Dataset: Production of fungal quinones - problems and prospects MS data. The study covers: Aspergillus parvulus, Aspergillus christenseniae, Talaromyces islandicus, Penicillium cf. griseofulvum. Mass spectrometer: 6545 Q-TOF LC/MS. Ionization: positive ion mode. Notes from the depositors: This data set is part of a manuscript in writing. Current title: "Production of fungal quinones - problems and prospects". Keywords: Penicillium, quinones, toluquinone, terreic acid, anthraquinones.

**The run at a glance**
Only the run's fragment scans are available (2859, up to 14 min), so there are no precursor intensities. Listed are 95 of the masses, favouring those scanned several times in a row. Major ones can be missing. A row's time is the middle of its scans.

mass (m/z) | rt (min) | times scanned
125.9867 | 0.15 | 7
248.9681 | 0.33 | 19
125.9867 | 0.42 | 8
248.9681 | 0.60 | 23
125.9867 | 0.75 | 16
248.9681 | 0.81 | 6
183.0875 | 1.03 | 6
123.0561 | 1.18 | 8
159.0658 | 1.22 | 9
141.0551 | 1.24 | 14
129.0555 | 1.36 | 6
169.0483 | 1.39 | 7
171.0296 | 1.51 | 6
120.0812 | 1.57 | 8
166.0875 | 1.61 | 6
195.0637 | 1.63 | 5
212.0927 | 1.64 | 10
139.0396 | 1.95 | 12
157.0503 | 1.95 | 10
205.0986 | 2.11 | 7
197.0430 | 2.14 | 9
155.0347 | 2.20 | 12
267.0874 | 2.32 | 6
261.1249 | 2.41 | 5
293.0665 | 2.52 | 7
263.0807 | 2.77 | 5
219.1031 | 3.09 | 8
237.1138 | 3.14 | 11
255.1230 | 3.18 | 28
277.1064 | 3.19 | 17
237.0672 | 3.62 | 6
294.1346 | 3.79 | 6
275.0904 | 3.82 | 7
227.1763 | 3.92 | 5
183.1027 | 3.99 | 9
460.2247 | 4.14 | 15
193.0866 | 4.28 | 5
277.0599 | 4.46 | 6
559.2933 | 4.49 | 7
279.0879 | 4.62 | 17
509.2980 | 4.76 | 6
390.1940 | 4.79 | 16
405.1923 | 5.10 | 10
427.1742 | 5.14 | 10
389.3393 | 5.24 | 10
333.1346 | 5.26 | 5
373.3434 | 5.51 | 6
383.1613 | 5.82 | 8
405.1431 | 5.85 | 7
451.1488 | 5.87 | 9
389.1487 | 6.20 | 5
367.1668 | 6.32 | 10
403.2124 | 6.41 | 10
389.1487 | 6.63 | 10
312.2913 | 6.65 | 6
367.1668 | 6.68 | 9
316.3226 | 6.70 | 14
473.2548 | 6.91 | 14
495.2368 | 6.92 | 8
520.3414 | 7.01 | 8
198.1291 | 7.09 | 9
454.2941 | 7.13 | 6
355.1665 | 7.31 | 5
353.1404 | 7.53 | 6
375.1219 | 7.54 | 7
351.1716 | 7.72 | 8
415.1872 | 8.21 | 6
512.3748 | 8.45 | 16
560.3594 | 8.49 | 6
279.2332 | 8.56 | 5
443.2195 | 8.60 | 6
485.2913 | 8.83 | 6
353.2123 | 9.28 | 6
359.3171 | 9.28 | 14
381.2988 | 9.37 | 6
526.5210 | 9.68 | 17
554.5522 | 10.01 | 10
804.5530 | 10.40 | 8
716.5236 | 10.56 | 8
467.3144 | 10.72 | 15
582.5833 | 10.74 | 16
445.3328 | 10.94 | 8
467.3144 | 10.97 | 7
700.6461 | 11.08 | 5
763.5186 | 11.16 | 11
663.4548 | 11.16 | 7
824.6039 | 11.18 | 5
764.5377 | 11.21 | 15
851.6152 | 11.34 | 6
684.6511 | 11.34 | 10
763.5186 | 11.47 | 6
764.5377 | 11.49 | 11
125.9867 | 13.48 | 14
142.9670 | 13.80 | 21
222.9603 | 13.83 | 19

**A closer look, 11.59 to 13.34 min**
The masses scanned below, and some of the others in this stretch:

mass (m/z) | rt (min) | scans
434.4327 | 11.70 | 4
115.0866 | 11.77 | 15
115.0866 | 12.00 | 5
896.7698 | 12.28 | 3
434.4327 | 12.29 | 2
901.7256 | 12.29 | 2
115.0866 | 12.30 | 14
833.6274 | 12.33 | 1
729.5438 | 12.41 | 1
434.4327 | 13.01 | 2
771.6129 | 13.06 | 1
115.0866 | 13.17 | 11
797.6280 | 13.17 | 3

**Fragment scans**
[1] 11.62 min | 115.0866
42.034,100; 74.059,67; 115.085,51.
Tentative composition C5H11N2O+. This scan alone may not settle the call.
Peak formulas, by exact mass:
- 42.034: C2H4N+ (C3H7NO lost)
- 74.059: C3H8NO+ (C2H3N lost)
- 115.085: C5H11N2O+ (precursor)

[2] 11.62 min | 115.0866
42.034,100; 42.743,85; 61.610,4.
Tentative composition C5H11N2O+. This scan alone may not settle the call.
Peak formulas, by exact mass:
- 42.034: C2H4N+ (C3H7NO lost)

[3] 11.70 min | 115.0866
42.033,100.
Tentative composition C5H11N2O+. This scan alone may not settle the call.
Peak formulas, by exact mass:
- 42.033: C2H4N+ (C3H7NO lost)

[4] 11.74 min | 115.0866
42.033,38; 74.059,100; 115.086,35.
Tentative composition C5H11N2O+. This scan alone may not settle the call.
Peak formulas, by exact mass:
- 42.033: C2H4N+ (C3H7NO lost)
- 74.059: C3H8NO+ (C2H3N lost)
- 115.086: C5H11N2O+ (precursor)

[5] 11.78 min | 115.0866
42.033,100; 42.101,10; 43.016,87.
Tentative composition C5H11N2O+. This scan alone may not settle the call.
Peak formulas, by exact mass:
- 42.033: C2H4N+ (C3H7NO lost)
- 43.016: C2H3O+ (C3H8N2 lost)

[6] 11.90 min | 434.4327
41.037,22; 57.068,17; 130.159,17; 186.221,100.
By mass alone: 130.159 C8H20N+, 57.068 C4H9+, 41.037 C3H5+.

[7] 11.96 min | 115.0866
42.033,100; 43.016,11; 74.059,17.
Tentative composition C5H11N2O+.
Peak formulas, by exact mass:
- 42.033: C2H4N+ (C3H7NO lost)
- 43.016: C2H3O+ (C3H8N2 lost)
- 74.059: C3H8NO+ (C2H3N lost)

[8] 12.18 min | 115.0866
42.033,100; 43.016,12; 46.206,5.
Tentative composition C5H11N2O+. This scan alone may not settle the call.
Peak formulas, by exact mass:
- 42.033: C2H4N+ (C3H7NO lost)

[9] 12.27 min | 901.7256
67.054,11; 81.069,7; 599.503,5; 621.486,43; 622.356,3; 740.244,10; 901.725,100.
Tentative composition C57H98NaO6+.
Peak formulas, by exact mass:
- 67.054: C5H7+
- 81.069: C6H9+
- 901.725: C57H98NaO6+ (precursor)

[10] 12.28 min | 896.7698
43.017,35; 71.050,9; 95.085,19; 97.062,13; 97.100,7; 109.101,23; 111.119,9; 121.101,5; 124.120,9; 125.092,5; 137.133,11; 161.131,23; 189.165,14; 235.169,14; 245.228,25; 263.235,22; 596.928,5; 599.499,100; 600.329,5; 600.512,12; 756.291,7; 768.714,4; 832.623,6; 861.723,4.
triacylglycerol; TG 54:6; C57H98O6; [M+NH4]+.
Peak formulas, by exact mass:
- 43.017: C2H3O+
- 71.050: C4H7O+
- 95.085: C7H11+
- 97.100: C7H13+
- 109.101: C8H13+
- 121.101: C9H13+
- 137.133: C10H17+
- 161.131: C12H17+
- 235.169: C15H23O2+
- 263.235: C18H31O+
- 599.499: C39H67O4+
- 600.512: C39H68O4+•
- 861.723: C57H97O5+ (H2O + NH3 lost)

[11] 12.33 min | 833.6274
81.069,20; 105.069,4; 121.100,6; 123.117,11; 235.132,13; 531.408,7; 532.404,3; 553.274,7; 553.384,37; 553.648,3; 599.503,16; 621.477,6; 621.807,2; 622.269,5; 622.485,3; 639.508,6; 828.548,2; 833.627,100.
Tentative composition C51H86NaO7+.
Possible structures for C51H86O7 [M+Na]+ (probability):
- CCC=CCC1C(O)CCC1CC(=O)OCC(COC(=O)CCCCCCCC=CCC=CCCCCC)OC(=O)CCCCCCCC=CCC=CCCCCC, p=0.25
- CCC=CCC1C(O)CCC1CC(=O)OC(COC(=O)CCCCCCCC=CCC=CCCCCC)COC(=O)CCCCCCCC=CCC=CCCCCC, p=0.09
- none of these, p=0.66
Peak formulas, by exact mass:
- 81.069: C6H9+
- 105.069: C8H9+
- 121.100: C9H13+
- 123.117: C9H15+
- 235.132: C14H19O3+
- 639.508: C43H68NaO2+
- 833.627: C51H86NaO7+ (precursor)

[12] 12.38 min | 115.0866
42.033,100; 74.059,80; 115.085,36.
Tentative composition C5H11N2O+. This scan alone may not settle the call.
Peak formulas, by exact mass:
- 42.033: C2H4N+ (C3H7NO lost)
- 74.059: C3H8NO+ (C2H3N lost)
- 115.085: C5H11N2O+ (precursor)

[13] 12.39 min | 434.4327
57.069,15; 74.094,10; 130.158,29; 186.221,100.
By mass alone: 130.158 C8H20N+, 57.069 C4H9+.

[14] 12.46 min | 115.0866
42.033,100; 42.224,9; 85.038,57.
Ion C5H11N2O+, likely [M+H]+ of C5H10N2O; structure open. This scan alone may not settle the call.
Peak formulas, by exact mass:
- 42.033: C2H4N+ (C3H7NO lost)

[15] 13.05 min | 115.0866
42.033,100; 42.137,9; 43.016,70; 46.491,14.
Tentative composition C5H11N2O+. This scan alone may not settle the call.
Peak formulas, by exact mass:
- 42.033: C2H4N+ (C3H7NO lost)
- 43.016: C2H3O+ (C3H8N2 lost)

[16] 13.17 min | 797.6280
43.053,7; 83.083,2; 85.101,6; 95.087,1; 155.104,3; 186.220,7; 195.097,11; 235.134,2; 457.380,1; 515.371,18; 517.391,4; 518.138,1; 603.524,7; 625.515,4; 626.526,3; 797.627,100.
Tentative composition C48H86NaO7+.
Peak formulas, by exact mass:
- 43.053: C3H7+
- 85.101: C6H13+
- 155.104: C7H16NaO2+
- 797.627: C48H86NaO7+ (precursor)

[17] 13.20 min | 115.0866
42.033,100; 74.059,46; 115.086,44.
Tentative composition C5H11N2O+. This scan alone may not settle the call.
Peak formulas, by exact mass:
- 42.033: C2H4N+ (C3H7NO lost)
- 74.059: C3H8NO+ (C2H3N lost)
- 115.086: C5H11N2O+ (precursor)

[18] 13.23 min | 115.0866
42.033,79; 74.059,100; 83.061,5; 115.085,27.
Tentative composition C5H11N2O+. This scan alone may not settle the call.
Peak formulas, by exact mass:
- 42.033: C2H4N+ (C3H7NO lost)
- 74.059: C3H8NO+ (C2H3N lost)
- 83.061: C4H7N2+ (CH4O lost)
- 115.085: C5H11N2O+ (precursor)

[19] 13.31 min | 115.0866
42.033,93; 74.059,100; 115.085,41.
Tentative composition C5H11N2O+. This scan alone may not settle the call.
Peak formulas, by exact mass:
- 42.033: C2H4N+ (C3H7NO lost)
- 74.059: C3H8NO+ (C2H3N lost)
- 115.085: C5H11N2O+ (precursor)

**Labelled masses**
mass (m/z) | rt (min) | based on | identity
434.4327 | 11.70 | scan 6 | unassigned
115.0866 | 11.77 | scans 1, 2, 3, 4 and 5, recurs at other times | tentatively C5H11N2O+ (perhaps background, or a peak's tail)
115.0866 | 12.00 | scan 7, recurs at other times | tentatively C5H11N2O+ (perhaps background, or a peak's tail)
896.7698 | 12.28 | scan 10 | TG 54:6, C57H98O6 [M+NH4]+
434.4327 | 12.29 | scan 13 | unassigned
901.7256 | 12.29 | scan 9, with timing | probably [M+Na]+ of the molecule that gives 896.7698 (TG 54:6)
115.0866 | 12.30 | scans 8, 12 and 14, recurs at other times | probably C5H10N2O [M+H]+ (perhaps background, or a peak's tail)
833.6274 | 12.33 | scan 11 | tentatively C51H86NaO7+
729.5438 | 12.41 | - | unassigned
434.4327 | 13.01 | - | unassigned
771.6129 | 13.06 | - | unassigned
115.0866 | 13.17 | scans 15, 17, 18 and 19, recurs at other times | tentatively C5H11N2O+ (perhaps background, or a peak's tail)
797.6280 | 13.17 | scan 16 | tentatively C48H86NaO7+

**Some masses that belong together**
- At 12.28 min, 2 masses probably come from one molecule, TG 54:6 (C57H98O6): 896.7698 [M+NH4]+ and 901.7256 [M+Na]+.